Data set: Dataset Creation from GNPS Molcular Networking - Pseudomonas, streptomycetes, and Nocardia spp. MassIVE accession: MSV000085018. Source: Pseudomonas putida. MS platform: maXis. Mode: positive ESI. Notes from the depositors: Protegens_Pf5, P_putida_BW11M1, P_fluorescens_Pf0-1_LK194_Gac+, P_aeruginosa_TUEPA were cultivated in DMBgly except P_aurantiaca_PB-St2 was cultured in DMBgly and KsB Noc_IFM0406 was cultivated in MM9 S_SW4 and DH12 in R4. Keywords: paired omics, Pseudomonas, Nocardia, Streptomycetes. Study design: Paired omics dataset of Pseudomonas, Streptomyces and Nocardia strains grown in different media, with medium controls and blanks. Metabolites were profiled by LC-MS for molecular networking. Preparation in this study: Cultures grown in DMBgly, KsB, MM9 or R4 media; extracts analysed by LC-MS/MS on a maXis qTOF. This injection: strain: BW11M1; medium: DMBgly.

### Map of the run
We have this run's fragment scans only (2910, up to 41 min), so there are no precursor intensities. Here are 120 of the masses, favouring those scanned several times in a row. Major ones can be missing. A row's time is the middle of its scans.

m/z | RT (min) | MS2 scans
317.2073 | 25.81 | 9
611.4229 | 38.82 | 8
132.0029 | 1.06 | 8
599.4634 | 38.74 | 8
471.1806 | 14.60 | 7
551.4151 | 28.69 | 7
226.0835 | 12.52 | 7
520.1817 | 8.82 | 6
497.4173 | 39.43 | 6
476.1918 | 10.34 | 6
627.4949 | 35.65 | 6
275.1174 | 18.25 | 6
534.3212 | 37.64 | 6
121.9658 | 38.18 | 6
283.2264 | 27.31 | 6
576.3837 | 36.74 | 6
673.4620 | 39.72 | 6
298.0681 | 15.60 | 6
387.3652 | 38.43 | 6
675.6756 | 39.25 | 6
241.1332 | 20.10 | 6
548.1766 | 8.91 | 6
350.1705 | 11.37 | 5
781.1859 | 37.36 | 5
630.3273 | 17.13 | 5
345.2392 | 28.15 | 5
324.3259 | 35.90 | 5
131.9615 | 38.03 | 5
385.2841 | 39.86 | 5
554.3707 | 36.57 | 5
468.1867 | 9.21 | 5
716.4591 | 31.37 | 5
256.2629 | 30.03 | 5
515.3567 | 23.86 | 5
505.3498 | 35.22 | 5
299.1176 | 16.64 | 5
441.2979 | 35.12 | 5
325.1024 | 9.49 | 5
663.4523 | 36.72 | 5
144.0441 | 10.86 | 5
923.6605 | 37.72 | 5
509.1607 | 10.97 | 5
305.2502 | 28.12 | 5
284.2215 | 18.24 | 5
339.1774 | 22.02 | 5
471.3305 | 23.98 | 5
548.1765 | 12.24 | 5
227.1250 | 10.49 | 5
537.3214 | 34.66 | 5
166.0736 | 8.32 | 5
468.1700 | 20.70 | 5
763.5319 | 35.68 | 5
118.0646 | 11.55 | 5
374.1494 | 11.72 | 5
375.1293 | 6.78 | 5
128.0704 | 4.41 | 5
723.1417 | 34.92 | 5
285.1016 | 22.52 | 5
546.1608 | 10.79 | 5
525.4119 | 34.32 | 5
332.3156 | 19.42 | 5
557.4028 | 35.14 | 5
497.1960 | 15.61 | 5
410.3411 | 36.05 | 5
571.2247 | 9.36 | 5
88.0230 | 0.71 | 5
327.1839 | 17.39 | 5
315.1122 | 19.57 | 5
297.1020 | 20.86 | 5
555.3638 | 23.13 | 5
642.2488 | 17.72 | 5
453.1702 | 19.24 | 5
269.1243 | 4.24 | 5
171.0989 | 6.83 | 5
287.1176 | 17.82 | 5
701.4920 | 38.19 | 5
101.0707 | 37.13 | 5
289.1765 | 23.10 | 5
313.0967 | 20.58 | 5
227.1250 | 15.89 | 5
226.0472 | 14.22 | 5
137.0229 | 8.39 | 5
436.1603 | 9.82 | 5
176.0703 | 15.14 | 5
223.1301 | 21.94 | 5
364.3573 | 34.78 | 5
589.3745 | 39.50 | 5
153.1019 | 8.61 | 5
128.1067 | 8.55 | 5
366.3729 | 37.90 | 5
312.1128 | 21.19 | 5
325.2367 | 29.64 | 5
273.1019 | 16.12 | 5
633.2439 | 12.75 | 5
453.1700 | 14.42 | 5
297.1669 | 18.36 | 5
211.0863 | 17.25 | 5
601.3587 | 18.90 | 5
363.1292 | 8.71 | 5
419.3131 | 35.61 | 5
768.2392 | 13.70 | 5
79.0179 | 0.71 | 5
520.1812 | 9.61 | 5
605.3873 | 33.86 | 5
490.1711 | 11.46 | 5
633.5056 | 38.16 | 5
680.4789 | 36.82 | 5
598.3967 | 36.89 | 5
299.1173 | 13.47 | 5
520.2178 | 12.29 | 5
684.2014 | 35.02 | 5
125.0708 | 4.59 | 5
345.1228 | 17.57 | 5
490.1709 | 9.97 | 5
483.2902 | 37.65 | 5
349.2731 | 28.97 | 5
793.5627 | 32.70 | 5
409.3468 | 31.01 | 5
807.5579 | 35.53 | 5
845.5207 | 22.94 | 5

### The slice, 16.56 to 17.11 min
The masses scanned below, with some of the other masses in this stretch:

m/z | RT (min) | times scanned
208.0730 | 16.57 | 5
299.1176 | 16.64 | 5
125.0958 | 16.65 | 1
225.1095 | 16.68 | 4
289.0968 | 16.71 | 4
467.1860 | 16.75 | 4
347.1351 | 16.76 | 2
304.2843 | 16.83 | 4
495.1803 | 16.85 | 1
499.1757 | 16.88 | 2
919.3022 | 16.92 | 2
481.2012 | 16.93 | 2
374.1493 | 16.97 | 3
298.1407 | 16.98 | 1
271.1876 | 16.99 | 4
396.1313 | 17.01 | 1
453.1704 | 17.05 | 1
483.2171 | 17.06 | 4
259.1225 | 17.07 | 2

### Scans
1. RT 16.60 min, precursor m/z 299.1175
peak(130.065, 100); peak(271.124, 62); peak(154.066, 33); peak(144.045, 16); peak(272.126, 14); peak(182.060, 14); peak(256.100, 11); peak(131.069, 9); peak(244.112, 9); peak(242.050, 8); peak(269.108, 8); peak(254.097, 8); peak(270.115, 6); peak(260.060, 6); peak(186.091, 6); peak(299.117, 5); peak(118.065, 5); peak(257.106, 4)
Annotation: Peaks explained: 271.124 C19H15N2+, 130.065 C9H8N+. Likely formula C20H14N2O ([M+H]+, ion C20H15N2O+). Likely class: Indoles and derivatives.
Chance of each structure for C20H14N2O [M+H]+:
- O=C1Cc2c([nH]c3ccccc23)C=Cc2c1[nH]c1ccccc21 (in silico), p=0.09
- O=C1C(=Cc2c[nH]c3ccccc23)Cc2c1[nH]c1ccccc21 (in silico), p=0.03
- other, p=0.88

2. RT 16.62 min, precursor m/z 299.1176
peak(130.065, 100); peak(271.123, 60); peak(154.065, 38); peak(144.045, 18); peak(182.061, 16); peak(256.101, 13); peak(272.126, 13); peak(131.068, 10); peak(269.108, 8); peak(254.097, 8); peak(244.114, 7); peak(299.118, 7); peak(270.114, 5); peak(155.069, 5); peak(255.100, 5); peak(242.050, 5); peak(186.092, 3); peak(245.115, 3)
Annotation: Losses from the precursor: CO to 271.123. Fragments: 271.123 C19H15N2+, 269.108 C19H13N2+, 182.061 C12H8NO+, 154.065 C11H8N+, 144.045 C9H6NO+, 130.065 C9H8N+. Likely formula C20H14N2O ([M+H]+, ion C20H15N2O+). Likely class: Indoles and derivatives.
Chance of each structure for C20H14N2O [M+H]+:
- O=C1Cc2c([nH]c3ccccc23)C=Cc2c1[nH]c1ccccc21 (in silico), p=0.09
- O=C1C(=Cc2c[nH]c3ccccc23)Cc2c1[nH]c1ccccc21 (in silico), p=0.03
- other, p=0.88

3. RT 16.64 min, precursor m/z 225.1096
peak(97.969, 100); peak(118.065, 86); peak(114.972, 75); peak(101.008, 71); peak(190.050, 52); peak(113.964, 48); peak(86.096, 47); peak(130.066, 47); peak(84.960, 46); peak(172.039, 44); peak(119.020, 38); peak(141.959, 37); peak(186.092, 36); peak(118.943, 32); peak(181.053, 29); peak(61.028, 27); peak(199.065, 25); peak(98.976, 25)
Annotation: Low-mass fragments fit 118.065 C8H8N+, 86.096 C5H12N+, 61.028 C2H5O2+. Often a marker: 86.096 (leucine or isoleucine immonium); isomers are possible. Formula: undetermined. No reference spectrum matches.

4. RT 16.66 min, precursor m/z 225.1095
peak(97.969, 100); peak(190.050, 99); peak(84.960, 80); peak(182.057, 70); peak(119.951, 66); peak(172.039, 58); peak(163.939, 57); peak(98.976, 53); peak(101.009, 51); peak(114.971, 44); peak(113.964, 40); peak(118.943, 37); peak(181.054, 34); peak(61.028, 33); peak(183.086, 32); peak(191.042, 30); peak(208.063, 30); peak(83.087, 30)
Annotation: Low-mass fragments fit 61.028 C2H5O2+. Formula: undetermined. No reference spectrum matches.

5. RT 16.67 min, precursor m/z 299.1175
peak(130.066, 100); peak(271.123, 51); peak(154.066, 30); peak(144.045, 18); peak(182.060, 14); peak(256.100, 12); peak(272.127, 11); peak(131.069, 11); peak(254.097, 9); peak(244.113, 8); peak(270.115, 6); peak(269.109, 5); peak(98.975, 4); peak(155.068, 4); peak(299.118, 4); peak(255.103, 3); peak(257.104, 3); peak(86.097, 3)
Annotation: Losses from the precursor: CO to 271.123. Fragments: 271.123 C19H15N2+, 130.066 C9H8N+. Likely formula C20H14N2O ([M+H]+, ion C20H15N2O+). Likely class: Indoles and derivatives.
Chance of each structure for C20H14N2O [M+H]+:
- O=C1Cc2c([nH]c3ccccc23)C=Cc2c1[nH]c1ccccc21 (in silico), p=0.09
- O=C1C(=Cc2c[nH]c3ccccc23)Cc2c1[nH]c1ccccc21 (in silico), p=0.03
- other, p=0.88

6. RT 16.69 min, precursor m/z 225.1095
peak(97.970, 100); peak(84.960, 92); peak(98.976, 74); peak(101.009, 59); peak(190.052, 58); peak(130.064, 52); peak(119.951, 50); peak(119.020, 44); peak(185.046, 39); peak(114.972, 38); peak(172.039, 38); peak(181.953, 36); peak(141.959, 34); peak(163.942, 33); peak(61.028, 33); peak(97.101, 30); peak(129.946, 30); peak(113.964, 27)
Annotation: Low-mass fragments fit 97.101 C7H13+, 61.028 C2H5O2+. Formula: undetermined. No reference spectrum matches.

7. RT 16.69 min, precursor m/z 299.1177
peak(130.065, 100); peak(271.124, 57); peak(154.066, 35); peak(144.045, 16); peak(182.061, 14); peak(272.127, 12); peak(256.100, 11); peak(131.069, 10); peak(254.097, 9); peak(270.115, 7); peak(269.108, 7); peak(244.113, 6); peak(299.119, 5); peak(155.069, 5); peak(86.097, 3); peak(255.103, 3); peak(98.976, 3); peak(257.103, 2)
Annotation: Losses from the precursor: CO to 271.124. Fragments: 271.124 C19H15N2+, 154.066 C11H8N+, 130.065 C9H8N+. Likely formula C20H14N2O ([M+H]+, ion C20H15N2O+).
Chance of each structure for C20H14N2O [M+H]+:
- O=C1Cc2c([nH]c3ccccc23)C=Cc2c1[nH]c1ccccc21 (in silico), p=0.09
- O=C1C(=Cc2c[nH]c3ccccc23)Cc2c1[nH]c1ccccc21 (in silico), p=0.03
- other, p=0.88

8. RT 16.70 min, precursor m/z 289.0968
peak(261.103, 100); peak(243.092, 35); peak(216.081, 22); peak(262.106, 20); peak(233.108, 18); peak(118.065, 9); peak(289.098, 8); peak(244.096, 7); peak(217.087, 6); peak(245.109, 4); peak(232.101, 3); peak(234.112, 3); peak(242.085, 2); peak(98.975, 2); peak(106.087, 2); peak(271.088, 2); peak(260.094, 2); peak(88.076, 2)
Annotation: Fragment formulas: 261.103 C17H13N2O+, 243.092 C17H11N2+, 233.108 C16H13N2+, 216.081 C16H10N+. Likely formula C18H12N2O2 ([M+H]+, ion C18H13N2O2+). Likely class: Indoles and derivatives.
Chance of each structure for C18H12N2O2 [M+H]+:
- 2-(3-formyl-1H-indol-2-yl)-1H-indole-3-carbaldehyde, O=Cc1c(-c2[nH]c3ccccc3c2C=O)[nH]c2ccccc12, p=0.11
- O=CC(=C1C(=O)Nc2ccccc21)c1c[nH]c2ccccc12 (in silico), p=0.08
- 1,2-Bis(1H-indol-3-yl)ethane-1,2-dione, O=C(C(=O)c1c[nH]c2ccccc12)c1c[nH]c2ccccc12, p=0.04
- other, p=0.77

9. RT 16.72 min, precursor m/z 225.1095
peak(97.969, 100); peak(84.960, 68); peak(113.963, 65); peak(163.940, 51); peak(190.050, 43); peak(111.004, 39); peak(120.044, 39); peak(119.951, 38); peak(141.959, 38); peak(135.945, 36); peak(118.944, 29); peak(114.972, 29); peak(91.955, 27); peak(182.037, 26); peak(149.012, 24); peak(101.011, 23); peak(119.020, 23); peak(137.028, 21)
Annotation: Formula: undetermined. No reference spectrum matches.

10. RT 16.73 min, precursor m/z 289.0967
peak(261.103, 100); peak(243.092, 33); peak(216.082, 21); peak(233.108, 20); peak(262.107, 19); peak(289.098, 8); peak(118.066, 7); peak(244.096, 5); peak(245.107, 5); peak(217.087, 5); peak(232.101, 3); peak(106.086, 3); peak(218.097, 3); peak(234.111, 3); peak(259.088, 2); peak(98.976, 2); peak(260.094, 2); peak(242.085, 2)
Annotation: Peaks explained: 261.103 C17H13N2O+, 243.092 C17H11N2+, 216.082 C16H10N+. Likely formula C18H12N2O2 ([M+H]+, ion C18H13N2O2+). Likely class: Indoles and derivatives.
Chance of each structure for C18H12N2O2 [M+H]+:
- 2-(3-formyl-1H-indol-2-yl)-1H-indole-3-carbaldehyde, O=Cc1c(-c2[nH]c3ccccc3c2C=O)[nH]c2ccccc12, p=0.11
- O=CC(=C1C(=O)Nc2ccccc21)c1c[nH]c2ccccc12 (in silico), p=0.08
- 1,2-Bis(1H-indol-3-yl)ethane-1,2-dione, O=C(C(=O)c1c[nH]c2ccccc12)c1c[nH]c2ccccc12, p=0.04
- other, p=0.77

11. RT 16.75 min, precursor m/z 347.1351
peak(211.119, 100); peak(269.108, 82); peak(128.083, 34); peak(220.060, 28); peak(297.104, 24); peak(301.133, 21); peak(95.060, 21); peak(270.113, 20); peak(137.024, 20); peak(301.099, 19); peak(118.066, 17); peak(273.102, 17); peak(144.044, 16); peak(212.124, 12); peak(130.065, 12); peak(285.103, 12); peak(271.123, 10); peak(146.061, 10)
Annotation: Peaks explained: 220.060 C11H10NO4+, 211.119 C9H15N4O2+, 128.083 C5H10N3O+, 95.060 C5H7N2+. Likely formula C16H18N4O5 ([M+H]+, ion C16H19N4O5+).
Chance of each structure for C16H18N4O5 [M+H]+:
- CC1OC(c2cccc(O)c2O)=NC1C(=O)N(O)CCc1c[nH]cn1, p=0.09
- OPV, CC1ON(CCc2cnc[nH]2)C(=O)C1NC(=O)c1cccc(O)c1O, p=0.09
- other, p=0.82

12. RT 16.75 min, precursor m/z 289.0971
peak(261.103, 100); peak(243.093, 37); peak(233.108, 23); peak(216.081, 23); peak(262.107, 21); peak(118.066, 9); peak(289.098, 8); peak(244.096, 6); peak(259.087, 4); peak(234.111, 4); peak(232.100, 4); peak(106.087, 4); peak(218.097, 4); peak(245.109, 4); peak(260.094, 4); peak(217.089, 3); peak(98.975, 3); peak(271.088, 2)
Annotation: Losses from the precursor: CO to 261.103, CH2O2 to 243.093. Assigned ions: 261.103 C17H13N2O+, 243.093 C17H11N2+, 233.108 C16H13N2+. Likely formula C18H12N2O2 ([M+H]+, ion C18H13N2O2+). Likely class: Indoles and derivatives.
Chance of each structure for C18H12N2O2 [M+H]+:
- 2-(3-formyl-1H-indol-2-yl)-1H-indole-3-carbaldehyde, O=Cc1c(-c2[nH]c3ccccc3c2C=O)[nH]c2ccccc12, p=0.11
- O=CC(=C1C(=O)Nc2ccccc21)c1c[nH]c2ccccc12 (in silico), p=0.08
- 1,2-Bis(1H-indol-3-yl)ethane-1,2-dione, O=C(C(=O)c1c[nH]c2ccccc12)c1c[nH]c2ccccc12, p=0.04
- other, p=0.77

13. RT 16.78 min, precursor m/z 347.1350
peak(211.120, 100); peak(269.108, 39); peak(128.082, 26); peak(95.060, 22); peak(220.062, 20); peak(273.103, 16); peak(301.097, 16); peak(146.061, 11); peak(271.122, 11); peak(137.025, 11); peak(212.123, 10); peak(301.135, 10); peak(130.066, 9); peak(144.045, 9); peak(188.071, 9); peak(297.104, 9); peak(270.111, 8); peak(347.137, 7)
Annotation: Likely formula C16H18N4O5 ([M+H]+, ion C16H19N4O5+). Likely class: Carboxylic acids and derivatives.
Chance of each structure for C16H18N4O5 [M+H]+:
- CC1OC(c2cccc(O)c2O)=NC1C(=O)N(O)CCc1c[nH]cn1, p=0.09
- OPV, CC1ON(CCc2cnc[nH]2)C(=O)C1NC(=O)c1cccc(O)c1O, p=0.09
- other, p=0.82

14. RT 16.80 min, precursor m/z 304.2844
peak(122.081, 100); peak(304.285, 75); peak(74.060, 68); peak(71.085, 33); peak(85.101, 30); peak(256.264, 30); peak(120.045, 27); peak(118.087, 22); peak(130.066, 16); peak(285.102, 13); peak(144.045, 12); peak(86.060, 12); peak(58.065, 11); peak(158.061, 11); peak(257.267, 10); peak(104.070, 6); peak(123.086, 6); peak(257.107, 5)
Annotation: Peaks explained: 122.081 C4H12NO3+, 74.060 C3H8NO+, 71.085 C5H11+. Composition C17H38NO3+; not identified further.
Chance of each structure for C17H37NO3 [M+H]+:
- N,N-bis(2-hydroxyethyl)tridecan-1-amine oxide, CCCCCCCCCCCCC[N+]([O-])(CCO)CCO, p=0.43
- other, p=0.57

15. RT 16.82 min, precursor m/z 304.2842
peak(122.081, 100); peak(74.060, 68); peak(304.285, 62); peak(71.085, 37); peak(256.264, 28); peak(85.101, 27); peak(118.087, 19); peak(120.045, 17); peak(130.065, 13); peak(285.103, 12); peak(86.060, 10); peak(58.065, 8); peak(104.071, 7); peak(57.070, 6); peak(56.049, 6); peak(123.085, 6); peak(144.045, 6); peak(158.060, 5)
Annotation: Assigned product ions: 122.081 C4H12NO3+, 74.060 C3H8NO+. Composition C17H38NO3+; not identified further.

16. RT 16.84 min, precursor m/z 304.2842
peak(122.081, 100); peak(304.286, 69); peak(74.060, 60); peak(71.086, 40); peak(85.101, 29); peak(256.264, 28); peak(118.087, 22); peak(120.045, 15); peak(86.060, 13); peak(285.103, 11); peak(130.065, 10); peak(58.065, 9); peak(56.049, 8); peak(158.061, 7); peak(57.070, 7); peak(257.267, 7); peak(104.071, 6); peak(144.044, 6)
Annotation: Assigned product ions: 122.081 C4H12NO3+, 74.060 C3H8NO+. Composition C17H38NO3+; not identified further.

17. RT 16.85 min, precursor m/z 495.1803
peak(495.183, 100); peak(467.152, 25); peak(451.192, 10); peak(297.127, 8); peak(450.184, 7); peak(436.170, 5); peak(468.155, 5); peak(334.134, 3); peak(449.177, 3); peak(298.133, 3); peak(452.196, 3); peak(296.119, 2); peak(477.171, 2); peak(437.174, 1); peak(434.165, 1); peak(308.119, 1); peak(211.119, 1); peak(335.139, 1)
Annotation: Losses from the precursor: C2H4 to 467.152, CO2 to 451.192, CH2O2 to 449.177. Formula: undetermined. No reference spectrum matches.

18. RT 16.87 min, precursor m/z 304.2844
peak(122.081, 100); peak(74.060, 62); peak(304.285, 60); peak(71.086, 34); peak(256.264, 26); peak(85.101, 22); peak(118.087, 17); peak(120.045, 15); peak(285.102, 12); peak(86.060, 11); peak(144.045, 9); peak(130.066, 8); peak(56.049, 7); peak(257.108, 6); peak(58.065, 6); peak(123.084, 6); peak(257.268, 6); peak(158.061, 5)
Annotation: Fragment formulas: 256.264 C16H34NO+, 122.081 C4H12NO3+, 74.060 C3H8NO+, 71.086 C5H11+. Composition C17H38NO3+; not identified further.

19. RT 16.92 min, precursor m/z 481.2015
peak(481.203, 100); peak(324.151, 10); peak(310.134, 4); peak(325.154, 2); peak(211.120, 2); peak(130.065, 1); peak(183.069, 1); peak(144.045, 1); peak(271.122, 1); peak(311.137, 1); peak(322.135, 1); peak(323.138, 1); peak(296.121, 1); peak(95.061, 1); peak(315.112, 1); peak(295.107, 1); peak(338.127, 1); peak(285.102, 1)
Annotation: Low-mass fragments fit 130.065 C9H8N+, 95.061 C5H7N2+. Formula: undetermined. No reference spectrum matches.

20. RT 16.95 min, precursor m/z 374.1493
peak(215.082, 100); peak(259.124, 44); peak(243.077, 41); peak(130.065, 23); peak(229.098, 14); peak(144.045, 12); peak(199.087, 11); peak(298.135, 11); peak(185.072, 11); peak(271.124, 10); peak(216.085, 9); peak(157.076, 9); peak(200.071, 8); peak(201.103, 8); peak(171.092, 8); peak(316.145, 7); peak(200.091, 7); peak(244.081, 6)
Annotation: Probably not a sample metabolite as such: calcium adduct ion, CaC18H26N2O4+.

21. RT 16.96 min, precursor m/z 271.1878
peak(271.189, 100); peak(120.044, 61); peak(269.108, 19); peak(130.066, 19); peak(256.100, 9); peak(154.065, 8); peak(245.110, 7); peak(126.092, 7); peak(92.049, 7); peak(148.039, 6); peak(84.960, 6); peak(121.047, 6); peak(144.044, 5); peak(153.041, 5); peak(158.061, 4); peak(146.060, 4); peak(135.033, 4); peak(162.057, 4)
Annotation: Low-mass fragments fit 92.049 C6H6N+. Formula: undetermined. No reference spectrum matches.

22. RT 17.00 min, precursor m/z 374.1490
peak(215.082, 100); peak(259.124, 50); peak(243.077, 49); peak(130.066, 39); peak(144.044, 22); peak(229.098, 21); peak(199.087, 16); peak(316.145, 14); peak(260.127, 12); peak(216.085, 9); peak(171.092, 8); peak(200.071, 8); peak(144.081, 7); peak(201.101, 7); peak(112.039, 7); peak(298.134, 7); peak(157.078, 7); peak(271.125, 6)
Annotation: Probably not a sample metabolite as such: calcium adduct ion, CaC18H26N2O4+.

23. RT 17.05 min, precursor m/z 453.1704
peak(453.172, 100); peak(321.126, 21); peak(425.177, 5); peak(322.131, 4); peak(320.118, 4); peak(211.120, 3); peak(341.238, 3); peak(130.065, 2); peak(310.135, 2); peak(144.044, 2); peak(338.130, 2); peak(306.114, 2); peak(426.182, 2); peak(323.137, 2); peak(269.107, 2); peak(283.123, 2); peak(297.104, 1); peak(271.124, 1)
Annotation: Losses from the precursor: CO to 425.177. Low-mass fragments fit 130.065 C9H8N+. Formula: undetermined. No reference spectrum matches.

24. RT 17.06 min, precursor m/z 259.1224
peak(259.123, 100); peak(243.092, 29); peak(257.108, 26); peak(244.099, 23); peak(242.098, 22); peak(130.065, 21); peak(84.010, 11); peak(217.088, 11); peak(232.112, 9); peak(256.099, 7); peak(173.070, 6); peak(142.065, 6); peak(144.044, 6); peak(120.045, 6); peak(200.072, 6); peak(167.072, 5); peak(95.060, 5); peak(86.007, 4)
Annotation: Losses from the precursor: NH3 to 242.098, HCN to 232.112. Assigned product ions: 243.092 C17H11N2+, 232.112 C17H14N+, 130.065 C9H8N+. Composition C18H15N2+; not identified further.

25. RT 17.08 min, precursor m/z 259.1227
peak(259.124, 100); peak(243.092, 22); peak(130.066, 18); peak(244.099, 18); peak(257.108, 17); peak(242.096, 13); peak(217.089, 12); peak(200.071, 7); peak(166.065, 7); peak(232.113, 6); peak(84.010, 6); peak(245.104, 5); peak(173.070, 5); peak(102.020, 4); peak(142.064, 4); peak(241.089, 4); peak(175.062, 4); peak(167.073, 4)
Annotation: Assigned product ions: 243.092 C17H11N2+, 242.096 C18H12N+, 166.065 C12H8N+, 130.066 C9H8N+. Composition C18H15N2+; not identified further.

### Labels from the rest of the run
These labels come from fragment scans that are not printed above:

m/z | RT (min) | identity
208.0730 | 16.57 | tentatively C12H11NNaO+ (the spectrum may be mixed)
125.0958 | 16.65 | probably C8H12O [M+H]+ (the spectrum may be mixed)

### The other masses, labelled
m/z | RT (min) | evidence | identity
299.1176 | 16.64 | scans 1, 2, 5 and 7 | probably C20H14N2O [M+H]+
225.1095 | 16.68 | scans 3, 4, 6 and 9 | unlabelled
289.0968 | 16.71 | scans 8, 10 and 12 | probably C18H12N2O2 [M+H]+
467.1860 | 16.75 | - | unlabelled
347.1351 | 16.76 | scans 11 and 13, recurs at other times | probably C16H18N4O5 [M+H]+ (perhaps background, or a peak's tail)
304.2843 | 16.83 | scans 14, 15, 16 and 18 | C17H38NO3+
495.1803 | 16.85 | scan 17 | unlabelled
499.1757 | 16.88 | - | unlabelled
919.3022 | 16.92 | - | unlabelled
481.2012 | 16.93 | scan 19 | unlabelled
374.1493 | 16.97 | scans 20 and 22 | probably a calcium adduct ion
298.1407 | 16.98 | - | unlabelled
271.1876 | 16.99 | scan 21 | unlabelled
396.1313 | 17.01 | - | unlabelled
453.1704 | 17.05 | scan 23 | unlabelled
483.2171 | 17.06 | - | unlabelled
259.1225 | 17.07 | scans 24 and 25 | probably C18H15N2+